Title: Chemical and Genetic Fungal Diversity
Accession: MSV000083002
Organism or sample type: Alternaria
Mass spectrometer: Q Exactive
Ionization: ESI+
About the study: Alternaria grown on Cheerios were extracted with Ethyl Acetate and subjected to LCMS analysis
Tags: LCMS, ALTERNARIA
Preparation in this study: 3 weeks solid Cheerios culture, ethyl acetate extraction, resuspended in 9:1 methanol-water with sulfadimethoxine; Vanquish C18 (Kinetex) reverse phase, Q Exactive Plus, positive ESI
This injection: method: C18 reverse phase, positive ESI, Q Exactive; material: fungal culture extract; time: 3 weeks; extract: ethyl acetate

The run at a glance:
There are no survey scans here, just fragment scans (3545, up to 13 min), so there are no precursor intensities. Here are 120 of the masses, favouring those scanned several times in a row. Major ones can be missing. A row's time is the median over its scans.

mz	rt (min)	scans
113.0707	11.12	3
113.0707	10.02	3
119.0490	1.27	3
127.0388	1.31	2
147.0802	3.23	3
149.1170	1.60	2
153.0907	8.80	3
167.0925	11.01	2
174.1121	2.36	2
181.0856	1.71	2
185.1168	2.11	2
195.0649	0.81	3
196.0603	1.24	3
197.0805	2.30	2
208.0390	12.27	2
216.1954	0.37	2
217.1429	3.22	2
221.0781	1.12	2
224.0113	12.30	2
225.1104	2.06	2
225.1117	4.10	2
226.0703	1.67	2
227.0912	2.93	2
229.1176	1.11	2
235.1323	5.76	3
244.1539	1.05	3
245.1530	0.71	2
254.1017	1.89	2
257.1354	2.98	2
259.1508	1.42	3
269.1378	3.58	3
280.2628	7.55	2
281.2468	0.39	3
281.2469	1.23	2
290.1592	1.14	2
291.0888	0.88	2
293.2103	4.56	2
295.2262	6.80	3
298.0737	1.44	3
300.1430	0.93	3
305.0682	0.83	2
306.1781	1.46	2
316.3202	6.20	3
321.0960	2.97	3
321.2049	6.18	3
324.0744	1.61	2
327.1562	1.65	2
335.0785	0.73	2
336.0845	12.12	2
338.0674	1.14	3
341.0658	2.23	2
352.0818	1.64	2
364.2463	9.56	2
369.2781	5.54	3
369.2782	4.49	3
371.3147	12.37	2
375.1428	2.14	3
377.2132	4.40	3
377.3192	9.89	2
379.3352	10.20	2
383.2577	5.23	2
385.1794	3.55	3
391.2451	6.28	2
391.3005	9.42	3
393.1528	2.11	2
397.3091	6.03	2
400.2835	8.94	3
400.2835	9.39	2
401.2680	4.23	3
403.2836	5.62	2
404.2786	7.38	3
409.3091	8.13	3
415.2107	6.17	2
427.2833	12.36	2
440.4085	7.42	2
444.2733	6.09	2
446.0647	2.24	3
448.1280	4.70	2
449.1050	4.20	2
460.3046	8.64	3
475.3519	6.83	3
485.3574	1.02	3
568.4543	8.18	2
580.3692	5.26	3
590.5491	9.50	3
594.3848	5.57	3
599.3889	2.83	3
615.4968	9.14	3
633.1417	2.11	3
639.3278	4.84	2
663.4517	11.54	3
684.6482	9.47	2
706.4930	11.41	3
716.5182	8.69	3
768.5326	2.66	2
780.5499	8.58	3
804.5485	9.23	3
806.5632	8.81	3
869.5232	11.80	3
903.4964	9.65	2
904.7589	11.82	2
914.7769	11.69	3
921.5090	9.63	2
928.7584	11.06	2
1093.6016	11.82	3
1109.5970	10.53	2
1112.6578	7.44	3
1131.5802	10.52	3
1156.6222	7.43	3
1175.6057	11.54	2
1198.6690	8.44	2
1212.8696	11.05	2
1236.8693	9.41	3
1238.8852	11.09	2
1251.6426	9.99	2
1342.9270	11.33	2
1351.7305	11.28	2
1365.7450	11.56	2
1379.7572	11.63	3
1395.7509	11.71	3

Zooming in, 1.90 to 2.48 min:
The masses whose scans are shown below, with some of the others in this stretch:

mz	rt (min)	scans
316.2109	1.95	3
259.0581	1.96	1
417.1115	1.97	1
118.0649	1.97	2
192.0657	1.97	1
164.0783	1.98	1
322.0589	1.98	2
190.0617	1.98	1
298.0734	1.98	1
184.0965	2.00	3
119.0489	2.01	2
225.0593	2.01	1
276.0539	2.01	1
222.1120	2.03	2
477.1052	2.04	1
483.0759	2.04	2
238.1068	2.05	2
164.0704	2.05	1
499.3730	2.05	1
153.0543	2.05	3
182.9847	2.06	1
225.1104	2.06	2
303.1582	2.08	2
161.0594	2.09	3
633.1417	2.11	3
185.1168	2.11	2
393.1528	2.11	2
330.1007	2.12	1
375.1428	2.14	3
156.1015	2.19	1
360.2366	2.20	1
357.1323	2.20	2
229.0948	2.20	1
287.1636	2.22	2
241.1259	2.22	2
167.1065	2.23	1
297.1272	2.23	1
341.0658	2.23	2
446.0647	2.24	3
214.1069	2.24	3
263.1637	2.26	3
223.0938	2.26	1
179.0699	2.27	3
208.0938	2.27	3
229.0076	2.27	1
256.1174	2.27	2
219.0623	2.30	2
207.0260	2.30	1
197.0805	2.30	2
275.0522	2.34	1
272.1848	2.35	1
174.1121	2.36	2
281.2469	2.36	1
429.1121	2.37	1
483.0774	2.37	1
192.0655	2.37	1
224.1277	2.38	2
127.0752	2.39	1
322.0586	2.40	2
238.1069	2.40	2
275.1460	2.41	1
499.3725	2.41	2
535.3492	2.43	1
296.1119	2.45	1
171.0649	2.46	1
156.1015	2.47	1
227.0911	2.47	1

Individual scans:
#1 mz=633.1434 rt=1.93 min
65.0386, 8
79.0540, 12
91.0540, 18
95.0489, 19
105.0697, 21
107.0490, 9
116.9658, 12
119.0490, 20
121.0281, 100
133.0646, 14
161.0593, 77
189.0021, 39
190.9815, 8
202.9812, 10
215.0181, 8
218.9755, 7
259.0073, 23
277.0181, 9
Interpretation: Best formula C29H28O16 as [M+H]+; not identified further.
Peaks: 65.0386 C5H5+; 79.0540 C6H7+; 91.0540 C7H7+; 95.0489 C6H7O+; 105.0697 C8H9+; 107.0490 C7H7O+; 119.0490 C8H7O+; 121.0281 C7H5O2+; 133.0646 C9H9O+; 161.0593 C10H9O2+; 189.0021 C6H5O7+; 190.9815 C5H3O8+; 215.0181 C8H7O7+; 259.0073 C9H7O9+; 277.0181 C9H9O10+

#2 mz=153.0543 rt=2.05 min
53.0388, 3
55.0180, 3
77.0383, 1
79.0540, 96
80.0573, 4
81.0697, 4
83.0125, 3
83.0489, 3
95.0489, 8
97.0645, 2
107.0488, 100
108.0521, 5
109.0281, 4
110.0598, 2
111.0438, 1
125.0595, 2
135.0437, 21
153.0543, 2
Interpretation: Ion C8H9O3+, likely [M+H]+ of C8H8O3; structure open.
Possible structures for C8H8O3 [M+H]+ (probability): 6,8a-dihydro-4aH-pyrano[3,2-b]pyran-2-one, O=C1C=CC2OCC=CC2O1 (0.06); CC1OC1C=C1C=CC(=O)O1 (in silico) (0.06); 5-[(E)-4-hydroxybut-2-enylidene]furan-2-one, O=C1C=CC(=CC=CCO)O1 (0.03); none of these (0.85)
Peaks: 79.0540 C6H7+ (loss of C2H2O3); 95.0489 C6H7O+ (loss of C2H2O2); 107.0488 C7H7O+ (loss of CH2O2); 109.0281 C6H5O2+ (loss of C2H4O); 135.0437 C8H7O2+ (loss of H2O); 153.0543 C8H9O3+ (precursor)

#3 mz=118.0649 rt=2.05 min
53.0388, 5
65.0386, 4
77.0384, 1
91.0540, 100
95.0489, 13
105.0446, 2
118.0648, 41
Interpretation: Ion formula C8H8N+; adduct and structure open.
Peaks: 53.0388 C4H5+ (loss of C4H3N); 65.0386 C5H5+ (loss of C3H3N); 91.0540 C7H7+ (loss of HCN); 118.0648 C8H8N+ (precursor)

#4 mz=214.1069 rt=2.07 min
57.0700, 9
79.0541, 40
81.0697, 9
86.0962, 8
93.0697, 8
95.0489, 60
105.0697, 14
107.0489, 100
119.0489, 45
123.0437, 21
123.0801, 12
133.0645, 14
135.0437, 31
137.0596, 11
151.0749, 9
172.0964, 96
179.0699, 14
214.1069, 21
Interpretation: Ion formula C10H16NO4+; adduct and structure open.
Peaks: 57.0700 C4H9+ (loss of C6H7NO4); 79.0541 C6H7+ (loss of C4H9NO4); 81.0697 C6H9+ (loss of C4H7NO4); 93.0697 C7H9+ (loss of C3H7NO4); 95.0489 C6H7O+ (loss of C4H9NO3); 105.0697 C8H9+ (loss of C2H7NO4); 107.0489 C7H7O+ (loss of C3H9NO3); 119.0489 C8H7O+; 123.0437 C7H7O2+ (loss of C3H9NO2); 123.0801 C8H11O+ (loss of C2H5NO3); 133.0645 C9H9O+; 135.0437 C8H7O2+; 137.0596 C8H9O2+ (loss of C2H7NO2); 151.0749 C9H11O2+ (loss of CH5NO2); 172.0964 C8H14NO3+ (loss of C2H2O); 179.0699 C10H11O3+ (loss of H2O + NH3); 214.1069 C10H16NO4+ (precursor)

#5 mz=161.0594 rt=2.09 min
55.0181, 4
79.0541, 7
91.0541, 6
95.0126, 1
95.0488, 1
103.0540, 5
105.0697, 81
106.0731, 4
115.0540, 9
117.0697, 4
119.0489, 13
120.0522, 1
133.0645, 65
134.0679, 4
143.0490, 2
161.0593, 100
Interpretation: Ion formula C10H9O2+; adduct and structure open.
Peaks: 55.0181 C3H3O+ (loss of C7H6O); 79.0541 C6H7+ (loss of C4H2O2); 91.0541 C7H7+ (loss of C3H2O2); 103.0540 C8H7+ (loss of C2H2O2); 105.0697 C8H9+ (loss of C2O2); 115.0540 C9H7+ (loss of CH2O2); 117.0697 C9H9+ (loss of CO2); 119.0489 C8H7O+ (loss of C2H2O); 133.0645 C9H9O+ (loss of CO); 161.0593 C10H9O2+ (precursor)

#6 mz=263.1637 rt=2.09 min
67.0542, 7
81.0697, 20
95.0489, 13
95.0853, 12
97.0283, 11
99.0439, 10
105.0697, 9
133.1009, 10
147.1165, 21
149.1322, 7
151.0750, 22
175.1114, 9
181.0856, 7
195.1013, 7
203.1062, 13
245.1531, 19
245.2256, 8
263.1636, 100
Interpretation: Ion formula C16H23O3+; adduct and structure open.
Possible structures for C16H24O4 [M+H-H2O]+ (probability): CC1CCCC=CC2CC(O)CC2C(O)C=CC(=O)O1 (0.28); none of these (0.72)
Peaks: 67.0542 C5H7+ (loss of C11H16O3); 81.0697 C6H9+ (loss of C10H14O3); 95.0489 C6H7O+ (loss of C10H16O2); 95.0853 C7H11+ (loss of C9H12O3); 97.0283 C5H5O2+ (loss of C11H18O); 99.0439 C5H7O2+ (loss of C11H16O); 105.0697 C8H9+ (loss of C8H14O3); 133.1009 C10H13+ (loss of C6H10O3); 147.1165 C11H15+ (loss of C5H8O3); 149.1322 C11H17+ (loss of C5H6O3); 151.0750 C9H11O2+ (loss of C7H12O); 175.1114 C12H15O+ (loss of C4H8O2); 181.0856 C10H13O3+ (loss of C6H10); 195.1013 C11H15O3+ (loss of C5H8); 203.1062 C13H15O2+ (loss of C3H8O); 245.1531 C16H21O2+ (loss of H2O); 263.1636 C16H23O3+ (precursor)

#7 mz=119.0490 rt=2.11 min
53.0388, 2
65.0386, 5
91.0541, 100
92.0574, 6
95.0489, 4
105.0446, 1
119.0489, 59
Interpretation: Ion formula C8H7O+; adduct and structure open.
Peaks: 65.0386 C5H5+ (loss of C3H2O); 91.0541 C7H7+ (loss of CO); 119.0489 C8H7O+ (precursor)

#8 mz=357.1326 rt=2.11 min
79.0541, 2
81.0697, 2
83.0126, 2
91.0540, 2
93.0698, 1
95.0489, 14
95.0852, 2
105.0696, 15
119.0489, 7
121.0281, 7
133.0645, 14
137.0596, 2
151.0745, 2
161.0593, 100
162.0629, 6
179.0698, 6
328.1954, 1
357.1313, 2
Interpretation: Ion formula C20H21O6+; adduct and structure open.
Peaks: 95.0489 C6H7O+; 105.0696 C8H9+; 119.0489 C8H7O+; 121.0281 C7H5O2+; 133.0645 C9H9O+; 161.0593 C10H9O2+ (loss of C10H12O4); 179.0698 C10H11O3+ (loss of C10H10O3); 357.1313 C20H21O6+ (precursor)

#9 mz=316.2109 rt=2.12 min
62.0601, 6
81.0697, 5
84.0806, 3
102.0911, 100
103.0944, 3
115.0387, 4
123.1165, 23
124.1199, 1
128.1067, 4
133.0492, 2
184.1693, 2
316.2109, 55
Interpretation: Ion C16H30NO5+, likely [M+H]+ of C16H29NO5; structure open. Likely class: Fatty Acyls.
Possible structures for C16H29NO5 [M+H]+ (probability): COC(=O)CCC(=O)OCCN1C(C)(C)CC(O)CC1(C)C (0.11); CC1(C)CC(OC(=O)CCCC(=O)O)CC(C)(C)N1CCO (in silico) (0.03); COC(=O)CCC(=O)OC1CC(C)(C)N(CCO)C(C)(C)C1 (in silico) (0.03); none of these (0.83)
Peaks: 62.0601 C2H8NO+; 81.0697 C6H9+; 102.0911 C5H12NO+; 115.0387 C5H7O3+; 123.1165 C9H15+ (loss of C7H15NO5); 316.2109 C16H30NO5+ (precursor)

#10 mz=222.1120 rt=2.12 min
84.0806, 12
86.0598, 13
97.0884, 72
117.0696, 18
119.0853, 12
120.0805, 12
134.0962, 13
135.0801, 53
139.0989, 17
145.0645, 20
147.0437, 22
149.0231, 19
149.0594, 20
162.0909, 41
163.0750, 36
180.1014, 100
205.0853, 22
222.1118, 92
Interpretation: Ion formula C12H16NO3+; adduct and structure open.
Peaks: 84.0806 C5H10N+ (loss of C7H6O3); 86.0598 C4H8NO+ (loss of C8H8O2); 117.0696 C9H9+ (loss of C3H7NO3); 119.0853 C9H11+ (loss of C3H5NO3); 120.0805 C8H10N+ (loss of C4H6O3); 134.0962 C9H12N+ (loss of C3H4O3); 135.0801 C9H11O+ (loss of C3H5NO2); 145.0645 C10H9O+ (loss of C2H7NO2); 147.0437 C9H7O2+ (loss of C3H9NO); 149.0231 C8H5O3+ (loss of C4H11N); 149.0594 C9H9O2+ (loss of C3H7NO); 162.0909 C10H12NO+ (loss of C2H4O2); 163.0750 C10H11O2+ (loss of C2H5NO); 180.1014 C10H14NO2+ (loss of C2H2O); 205.0853 C12H13O3+ (loss of NH3); 222.1118 C12H16NO3+ (precursor)

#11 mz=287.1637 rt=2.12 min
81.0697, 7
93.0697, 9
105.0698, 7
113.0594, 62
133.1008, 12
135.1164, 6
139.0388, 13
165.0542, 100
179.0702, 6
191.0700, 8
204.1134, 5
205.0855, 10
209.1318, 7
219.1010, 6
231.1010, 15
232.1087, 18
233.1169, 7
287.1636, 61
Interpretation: Ion formula C18H23O3+; adduct and structure open.
Peaks: 81.0697 C6H9+; 93.0697 C7H9+ (loss of C11H14O3); 105.0698 C8H9+ (loss of C10H14O3); 113.0594 C6H9O2+ (loss of C12H14O); 133.1008 C10H13+ (loss of C8H10O3); 135.1164 C10H15+ (loss of C8H8O3); 139.0388 C7H7O3+ (loss of C11H16); 165.0542 C9H9O3+ (loss of C9H14); 179.0702 C10H11O3+ (loss of C8H12); 191.0700 C11H11O3+ (loss of C7H12); 205.0855 C12H13O3+ (loss of C6H10); 209.1318 C16H17+ (loss of C2H6O3); 219.1010 C13H15O3+ (loss of C5H8); 231.1010 C14H15O3+ (loss of C4H8); 232.1087 C14H16O3+•; 233.1169 C14H17O3+ (loss of C4H6); 287.1636 C18H23O3+ (precursor)

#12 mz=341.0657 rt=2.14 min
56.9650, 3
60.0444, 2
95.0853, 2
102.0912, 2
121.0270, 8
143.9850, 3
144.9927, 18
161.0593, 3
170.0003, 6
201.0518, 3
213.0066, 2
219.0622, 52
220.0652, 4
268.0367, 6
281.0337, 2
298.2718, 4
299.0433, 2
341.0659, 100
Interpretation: Ion C13H18NaO7S+, likely [M+Na]+ of C13H18O7S; structure open.
Peaks: 144.9927 C3H6NaO3S+ (loss of C10H12O4); 161.0593 C10H9O2+; 201.0518 C10H10NaO3+ (loss of C3H8O4S); 219.0622 C10H12NaO4+ (loss of C3H6O3S); 268.0367 C10H13NaO5S+•; 341.0659 C13H18NaO7S+ (precursor)

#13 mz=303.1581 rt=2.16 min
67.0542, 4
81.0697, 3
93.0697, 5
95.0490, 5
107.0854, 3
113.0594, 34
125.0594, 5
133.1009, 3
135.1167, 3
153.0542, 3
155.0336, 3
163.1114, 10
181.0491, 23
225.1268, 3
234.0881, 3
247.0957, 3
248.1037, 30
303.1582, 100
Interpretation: Ion formula C18H23O4+; adduct and structure open.
Peaks: 67.0542 C5H7+; 81.0697 C6H9+; 93.0697 C7H9+; 95.0490 C6H7O+; 107.0854 C8H11+ (loss of C10H12O4); 113.0594 C6H9O2+ (loss of C12H14O2); 125.0594 C7H9O2+ (loss of C11H14O2); 133.1009 C10H13+ (loss of C8H10O4); 135.1167 C10H15+ (loss of C8H8O4); 153.0542 C8H9O3+ (loss of C10H14O); 155.0336 C7H7O4+ (loss of C11H16); 163.1114 C11H15O+ (loss of C7H8O3); 181.0491 C9H9O4+ (loss of C9H14); 225.1268 C16H17O+ (loss of C2H6O3); 247.0957 C14H15O4+ (loss of C4H8); 248.1037 C14H16O4+•; 303.1582 C18H23O4+ (precursor)

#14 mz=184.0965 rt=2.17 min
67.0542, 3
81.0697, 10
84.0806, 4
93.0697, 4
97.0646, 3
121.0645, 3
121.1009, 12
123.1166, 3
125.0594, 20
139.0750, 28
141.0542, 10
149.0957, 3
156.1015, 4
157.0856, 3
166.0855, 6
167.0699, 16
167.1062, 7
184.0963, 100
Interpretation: Ion formula C9H14NO3+; adduct and structure open.
Peaks: 67.0542 C5H7+ (loss of C4H7NO3); 81.0697 C6H9+ (loss of C3H5NO3); 84.0806 C5H10N+ (loss of C4H4O3); 93.0697 C7H9+ (loss of C2H5NO3); 97.0646 C6H9O+ (loss of C3H5NO2); 121.0645 C8H9O+ (loss of CH5NO2); 125.0594 C7H9O2+ (loss of C2H5NO); 139.0750 C8H11O2+ (loss of CH3NO); 141.0542 C7H9O3+ (loss of C2H5N); 156.1015 C8H14NO2+ (loss of CO); 157.0856 C8H13O3+ (loss of HCN); 166.0855 C9H12NO2+ (loss of H2O); 167.0699 C9H11O3+ (loss of NH3); 184.0963 C9H14NO3+ (precursor)

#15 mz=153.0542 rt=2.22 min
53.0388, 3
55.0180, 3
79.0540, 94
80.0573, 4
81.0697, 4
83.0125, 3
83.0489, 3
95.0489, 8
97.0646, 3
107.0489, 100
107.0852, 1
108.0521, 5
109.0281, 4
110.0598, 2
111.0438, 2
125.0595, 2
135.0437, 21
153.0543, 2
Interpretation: Ion C8H9O3+, likely [M+H]+ of C8H8O3; structure open.
Possible structures for C8H8O3 [M+H]+ (probability): 6,8a-dihydro-4aH-pyrano[3,2-b]pyran-2-one, O=C1C=CC2OCC=CC2O1 (0.06); CC1OC1C=C1C=CC(=O)O1 (in silico) (0.06); 5-[(E)-4-hydroxybut-2-enylidene]furan-2-one, O=C1C=CC(=CC=CCO)O1 (0.03); none of these (0.85)
Peaks: 79.0540 C6H7+ (loss of C2H2O3); 95.0489 C6H7O+ (loss of C2H2O2); 107.0489 C7H7O+ (loss of CH2O2); 109.0281 C6H5O2+ (loss of C2H4O); 135.0437 C8H7O2+ (loss of H2O); 153.0543 C8H9O3+ (precursor)

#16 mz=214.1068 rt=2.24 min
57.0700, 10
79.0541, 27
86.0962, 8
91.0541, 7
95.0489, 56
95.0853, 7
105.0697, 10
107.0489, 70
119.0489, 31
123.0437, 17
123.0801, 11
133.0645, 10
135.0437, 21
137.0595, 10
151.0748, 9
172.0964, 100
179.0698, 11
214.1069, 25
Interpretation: Ion formula C10H16NO4+; adduct and structure open.
Peaks: 57.0700 C4H9+ (loss of C6H7NO4); 79.0541 C6H7+ (loss of C4H9NO4); 91.0541 C7H7+ (loss of C3H9NO4); 95.0489 C6H7O+ (loss of C4H9NO3); 95.0853 C7H11+ (loss of C3H5NO4); 105.0697 C8H9+ (loss of C2H7NO4); 107.0489 C7H7O+ (loss of C3H9NO3); 119.0489 C8H7O+; 123.0437 C7H7O2+ (loss of C3H9NO2); 123.0801 C8H11O+ (loss of C2H5NO3); 133.0645 C9H9O+; 135.0437 C8H7O2+; 137.0595 C8H9O2+ (loss of C2H7NO2); 151.0748 C9H11O2+ (loss of CH5NO2); 172.0964 C8H14NO3+ (loss of C2H2O); 179.0698 C10H11O3+ (loss of H2O + NH3); 214.1069 C10H16NO4+ (precursor)

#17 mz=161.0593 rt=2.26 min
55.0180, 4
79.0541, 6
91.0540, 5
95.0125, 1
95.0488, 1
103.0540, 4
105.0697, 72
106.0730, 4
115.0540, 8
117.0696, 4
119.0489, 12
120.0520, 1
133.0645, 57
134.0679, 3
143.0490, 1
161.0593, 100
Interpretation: Ion formula C10H9O2+; adduct and structure open.
Peaks: 55.0180 C3H3O+ (loss of C7H6O); 79.0541 C6H7+ (loss of C4H2O2); 91.0540 C7H7+ (loss of C3H2O2); 103.0540 C8H7+ (loss of C2H2O2); 105.0697 C8H9+ (loss of C2O2); 115.0540 C9H7+ (loss of CH2O2); 117.0696 C9H9+ (loss of CO2); 119.0489 C8H7O+ (loss of C2H2O); 133.0645 C9H9O+ (loss of CO); 161.0593 C10H9O2+ (precursor)

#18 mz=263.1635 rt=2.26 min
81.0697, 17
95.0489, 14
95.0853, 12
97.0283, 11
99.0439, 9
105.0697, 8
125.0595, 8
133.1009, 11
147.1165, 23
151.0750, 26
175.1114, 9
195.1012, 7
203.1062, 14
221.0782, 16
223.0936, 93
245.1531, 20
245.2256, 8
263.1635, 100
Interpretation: Ion C16H23O3+, likely [M+H]+ of C16H22O3; structure open.
Peaks: 81.0697 C6H9+ (loss of C10H14O3); 95.0489 C6H7O+ (loss of C10H16O2); 95.0853 C7H11+ (loss of C9H12O3); 97.0283 C5H5O2+ (loss of C11H18O); 99.0439 C5H7O2+ (loss of C11H16O); 105.0697 C8H9+ (loss of C8H14O3); 125.0595 C7H9O2+ (loss of C9H14O); 133.1009 C10H13+ (loss of C6H10O3); 147.1165 C11H15+ (loss of C5H8O3); 151.0750 C9H11O2+ (loss of C7H12O); 175.1114 C12H15O+ (loss of C4H8O2); 195.1012 C11H15O3+ (loss of C5H8); 203.1062 C13H15O2+ (loss of C3H8O); 245.1531 C16H21O2+ (loss of H2O); 263.1635 C16H23O3+ (precursor)

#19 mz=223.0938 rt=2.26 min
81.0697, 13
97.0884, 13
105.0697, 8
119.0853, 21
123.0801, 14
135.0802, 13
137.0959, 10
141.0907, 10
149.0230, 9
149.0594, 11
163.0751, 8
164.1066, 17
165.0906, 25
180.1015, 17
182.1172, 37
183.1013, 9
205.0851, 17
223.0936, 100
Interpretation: Ion C10H16NaO4+, likely [M+Na]+ of C10H16O4; structure open.
Peaks: 81.0697 C6H9+ (loss of C4H7NaO4); 105.0697 C8H9+; 119.0853 C9H11+; 123.0801 C8H11O+ (loss of C2H5NaO3); 135.0802 C9H11O+; 137.0959 C9H13O+ (loss of CH3NaO3); 141.0907 C8H13O2+ (loss of C2H3NaO2); 149.0594 C9H9O2+; 163.0751 C10H11O2+; 165.0906 C10H13O2+; 183.1013 C10H15O3+ (loss of HNaO); 223.0936 C10H16NaO4+ (precursor)

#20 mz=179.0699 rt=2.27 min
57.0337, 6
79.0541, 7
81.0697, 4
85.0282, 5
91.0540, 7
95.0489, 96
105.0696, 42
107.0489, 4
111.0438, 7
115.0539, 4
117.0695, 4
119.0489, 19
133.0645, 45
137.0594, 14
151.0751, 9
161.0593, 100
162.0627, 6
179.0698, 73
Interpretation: Ion formula C10H11O3+; adduct and structure open.
Peaks: 57.0337 C3H5O+ (loss of C7H6O2); 79.0541 C6H7+ (loss of C4H4O3); 81.0697 C6H9+ (loss of C4H2O3); 85.0282 C4H5O2+ (loss of C6H6O); 91.0540 C7H7+ (loss of C3H4O3); 95.0489 C6H7O+ (loss of C4H4O2); 105.0696 C8H9+ (loss of C2H2O3); 111.0438 C6H7O2+ (loss of C4H4O); 117.0695 C9H9+ (loss of CH2O3); 119.0489 C8H7O+ (loss of C2H4O2); 133.0645 C9H9O+ (loss of CH2O2); 137.0594 C8H9O2+ (loss of C2H2O); 151.0751 C9H11O2+ (loss of CO); 161.0593 C10H9O2+ (loss of H2O); 179.0698 C10H11O3+ (precursor)

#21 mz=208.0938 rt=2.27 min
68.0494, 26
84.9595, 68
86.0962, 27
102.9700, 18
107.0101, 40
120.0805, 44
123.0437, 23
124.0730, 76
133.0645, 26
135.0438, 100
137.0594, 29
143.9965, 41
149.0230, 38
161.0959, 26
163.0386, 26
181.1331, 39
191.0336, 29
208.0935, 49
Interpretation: Ion formula C9H15NNaO3+; adduct and structure open. This ion alone may not settle the call.
Peaks: 68.0494 C4H6N+ (loss of C5H9NaO3); 86.0962 C5H12N+ (loss of C4H3NaO3); 107.0101 C4H4NaO2+ (loss of C5H11NO); 120.0805 C8H10N+; 123.0437 C7H7O2+; 124.0730 C5H11NNaO+ (loss of C4H4O2); 133.0645 C9H9O+; 135.0438 C8H7O2+; 137.0594 C8H9O2+; 208.0935 C9H15NNaO3+ (precursor)

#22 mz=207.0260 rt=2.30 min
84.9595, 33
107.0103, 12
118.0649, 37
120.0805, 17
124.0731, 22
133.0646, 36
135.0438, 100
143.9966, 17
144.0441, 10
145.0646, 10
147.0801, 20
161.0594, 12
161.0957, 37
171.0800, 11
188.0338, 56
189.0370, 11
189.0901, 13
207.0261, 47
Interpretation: Unknown.

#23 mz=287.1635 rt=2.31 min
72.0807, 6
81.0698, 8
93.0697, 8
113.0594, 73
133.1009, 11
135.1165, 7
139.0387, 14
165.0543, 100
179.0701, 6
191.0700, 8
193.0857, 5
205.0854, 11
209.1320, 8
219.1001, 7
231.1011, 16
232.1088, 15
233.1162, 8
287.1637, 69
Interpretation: Ion formula C18H23O3+; adduct and structure open.
Peaks: 81.0698 C6H9+; 93.0697 C7H9+ (loss of C11H14O3); 113.0594 C6H9O2+ (loss of C12H14O); 133.1009 C10H13+ (loss of C8H10O3); 135.1165 C10H15+ (loss of C8H8O3); 139.0387 C7H7O3+ (loss of C11H16); 165.0543 C9H9O3+ (loss of C9H14); 179.0701 C10H11O3+ (loss of C8H12); 191.0700 C11H11O3+ (loss of C7H12); 193.0857 C11H13O3+ (loss of C7H10); 205.0854 C12H13O3+ (loss of C6H10); 209.1320 C16H17+ (loss of C2H6O3); 219.1001 C13H15O3+ (loss of C5H8); 231.1011 C14H15O3+ (loss of C4H8); 232.1088 C14H16O3+•; 233.1162 C14H17O3+ (loss of C4H6); 287.1637 C18H23O3+ (precursor)

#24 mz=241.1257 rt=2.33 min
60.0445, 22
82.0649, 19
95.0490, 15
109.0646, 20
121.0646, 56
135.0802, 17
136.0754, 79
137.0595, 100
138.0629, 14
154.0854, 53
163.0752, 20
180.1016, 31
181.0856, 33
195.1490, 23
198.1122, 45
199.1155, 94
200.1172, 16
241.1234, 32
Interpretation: Ion formula C12H18NO4+; adduct and structure open. The selected precursor is its M+1 isotope peak.

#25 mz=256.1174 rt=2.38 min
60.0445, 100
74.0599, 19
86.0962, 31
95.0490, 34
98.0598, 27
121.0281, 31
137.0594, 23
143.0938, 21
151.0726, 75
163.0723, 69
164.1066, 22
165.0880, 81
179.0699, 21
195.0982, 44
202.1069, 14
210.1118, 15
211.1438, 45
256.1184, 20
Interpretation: Tentative composition C12H18NO5+.
Peaks: 60.0445 C2H6NO+ (loss of C10H12O4); 74.0599 C3H8NO+ (loss of C9H10O4); 86.0962 C5H12N+ (loss of C7H6O5); 95.0490 C6H7O+ (loss of C6H11NO4); 98.0598 C5H8NO+ (loss of C7H10O4); 121.0281 C7H5O2+ (loss of C5H13NO3); 137.0594 C8H9O2+ (loss of C4H9NO3); 164.1066 C10H14NO+ (loss of C2H4O4); 179.0699 C10H11O3+ (loss of C2H7NO2); 202.1069 C9H16NO4+ (loss of C3H2O); 210.1118 C11H16NO3+ (loss of CH2O2); 256.1184 C12H18NO5+ (precursor)

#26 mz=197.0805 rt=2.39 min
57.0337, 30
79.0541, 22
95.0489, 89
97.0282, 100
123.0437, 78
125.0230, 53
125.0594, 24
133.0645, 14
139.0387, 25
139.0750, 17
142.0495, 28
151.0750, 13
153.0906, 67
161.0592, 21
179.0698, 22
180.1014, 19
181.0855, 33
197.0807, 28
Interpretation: Ion formula C10H13O4+; adduct and structure open.
Peaks: 57.0337 C3H5O+ (loss of C7H8O3); 79.0541 C6H7+ (loss of C4H6O4); 95.0489 C6H7O+ (loss of C4H6O3); 97.0282 C5H5O2+ (loss of C5H8O2); 123.0437 C7H7O2+ (loss of C3H6O2); 125.0230 C6H5O3+ (loss of C4H8O); 125.0594 C7H9O2+ (loss of C3H4O2); 133.0645 C9H9O+ (loss of CH2O2 + H2O); 139.0387 C7H7O3+ (loss of C3H6O); 139.0750 C8H11O2+ (loss of C2H2O2); 151.0750 C9H11O2+ (loss of CH2O2); 153.0906 C9H13O2+ (loss of CO2); 161.0592 C10H9O2+ (loss of 2 H2O); 179.0698 C10H11O3+ (loss of H2O); 197.0807 C10H13O4+ (precursor)

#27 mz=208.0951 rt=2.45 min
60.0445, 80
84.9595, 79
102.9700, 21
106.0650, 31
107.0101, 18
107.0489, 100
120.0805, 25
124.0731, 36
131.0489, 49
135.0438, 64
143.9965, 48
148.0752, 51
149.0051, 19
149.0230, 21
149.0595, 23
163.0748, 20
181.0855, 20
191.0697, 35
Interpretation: Likely 3-acetamido-3-phenylpropanoic acid, CC(=O)NC(CC(=O)O)c1ccccc1 (C11H13NO3, [M+H]+).
Possible structures for C11H13NO3 [M+H]+ (probability): 3-acetamido-3-phenylpropanoic acid, CC(=O)NC(CC(=O)O)c1ccccc1 (0.70); none of these (0.30)
Peaks: 60.0445 C2H6NO+ (loss of C9H8O2); 106.0650 C7H8N+ (loss of C4H6O3); 107.0489 C7H7O+ (loss of C4H7NO2); 120.0805 C8H10N+ (loss of C3H4O3); 131.0489 C9H7O+ (loss of C2H7NO2); 135.0438 C8H7O2+ (loss of C3H7NO); 148.0752 C9H10NO+ (piece *C(NC(C)=O)c1ccccc1); 149.0230 C8H5O3+ (loss of C3H9N); 149.0595 C9H9O2+ (piece *C(CC(=O)O)c1ccccc1); 163.0748 C10H11O2+ (loss of CH3NO); 181.0855 C10H13O3+ (loss of HCN); 191.0697 C11H11O3+ (loss of NH3)

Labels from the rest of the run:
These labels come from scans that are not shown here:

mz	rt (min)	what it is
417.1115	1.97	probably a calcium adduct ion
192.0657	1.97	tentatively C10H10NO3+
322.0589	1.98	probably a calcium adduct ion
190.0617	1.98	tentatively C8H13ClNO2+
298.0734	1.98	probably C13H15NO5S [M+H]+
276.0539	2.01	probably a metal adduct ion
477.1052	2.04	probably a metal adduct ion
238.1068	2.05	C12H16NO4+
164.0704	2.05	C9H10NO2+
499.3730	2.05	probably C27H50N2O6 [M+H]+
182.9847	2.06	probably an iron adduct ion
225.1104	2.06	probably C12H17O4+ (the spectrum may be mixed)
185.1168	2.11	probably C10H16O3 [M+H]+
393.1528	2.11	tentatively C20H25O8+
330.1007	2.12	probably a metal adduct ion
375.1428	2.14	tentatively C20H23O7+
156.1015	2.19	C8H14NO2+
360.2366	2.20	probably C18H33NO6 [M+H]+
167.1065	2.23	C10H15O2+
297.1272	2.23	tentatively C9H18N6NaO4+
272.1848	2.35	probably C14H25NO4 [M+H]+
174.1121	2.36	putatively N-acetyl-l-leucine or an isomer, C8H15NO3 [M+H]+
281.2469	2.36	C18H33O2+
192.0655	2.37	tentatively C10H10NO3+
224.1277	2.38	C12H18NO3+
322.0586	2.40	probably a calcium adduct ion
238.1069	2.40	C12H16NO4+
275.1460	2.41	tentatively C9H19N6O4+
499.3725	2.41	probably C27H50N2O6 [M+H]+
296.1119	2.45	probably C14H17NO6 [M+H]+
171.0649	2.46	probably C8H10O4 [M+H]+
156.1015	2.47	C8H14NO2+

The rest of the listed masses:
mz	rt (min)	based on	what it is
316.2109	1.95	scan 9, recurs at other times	probably C16H29NO5 [M+H]+ (perhaps background, or a peak's tail)
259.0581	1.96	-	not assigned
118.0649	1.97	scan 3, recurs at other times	C8H8N+ (perhaps background, or a peak's tail)
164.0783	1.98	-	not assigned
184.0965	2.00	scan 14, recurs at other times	C9H14NO3+ (perhaps background, or a peak's tail)
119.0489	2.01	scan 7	C8H7O+
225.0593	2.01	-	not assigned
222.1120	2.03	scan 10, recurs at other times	C12H16NO3+ (perhaps background, or a peak's tail)
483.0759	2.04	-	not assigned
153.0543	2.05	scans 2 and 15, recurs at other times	probably C8H8O3 [M+H]+ (perhaps background, or a peak's tail)
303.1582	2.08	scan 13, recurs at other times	C18H23O4+ (perhaps background, or a peak's tail)
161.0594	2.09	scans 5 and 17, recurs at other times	C10H9O2+ (perhaps background, or a peak's tail)
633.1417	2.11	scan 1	probably C29H28O16 [M+H]+
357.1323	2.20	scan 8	C20H21O6+
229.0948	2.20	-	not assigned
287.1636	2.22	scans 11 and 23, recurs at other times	C18H23O3+ (perhaps background, or a peak's tail)
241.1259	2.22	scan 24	perhaps an isotope peak of C12H18NO4+
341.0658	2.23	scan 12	probably C13H18O7S [M+Na]+
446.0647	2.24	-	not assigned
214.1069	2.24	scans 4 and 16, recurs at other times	C10H16NO4+ (perhaps background, or a peak's tail)
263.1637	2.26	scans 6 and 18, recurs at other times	probably C16H22O3 [M+H]+ (perhaps background, or a peak's tail)
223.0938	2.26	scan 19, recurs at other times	probably C10H16O4 [M+Na]+ (perhaps background, or a peak's tail)
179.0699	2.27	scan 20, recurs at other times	C10H11O3+ (perhaps background, or a peak's tail)
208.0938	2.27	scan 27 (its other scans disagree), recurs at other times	likely 3-acetamido-3-phenylpropanoic acid, C11H13NO3 [M+H]+ (perhaps background, or a peak's tail)
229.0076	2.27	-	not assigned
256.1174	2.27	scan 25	tentatively C12H18NO5+
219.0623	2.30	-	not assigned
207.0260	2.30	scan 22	not assigned
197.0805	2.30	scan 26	C10H13O4+
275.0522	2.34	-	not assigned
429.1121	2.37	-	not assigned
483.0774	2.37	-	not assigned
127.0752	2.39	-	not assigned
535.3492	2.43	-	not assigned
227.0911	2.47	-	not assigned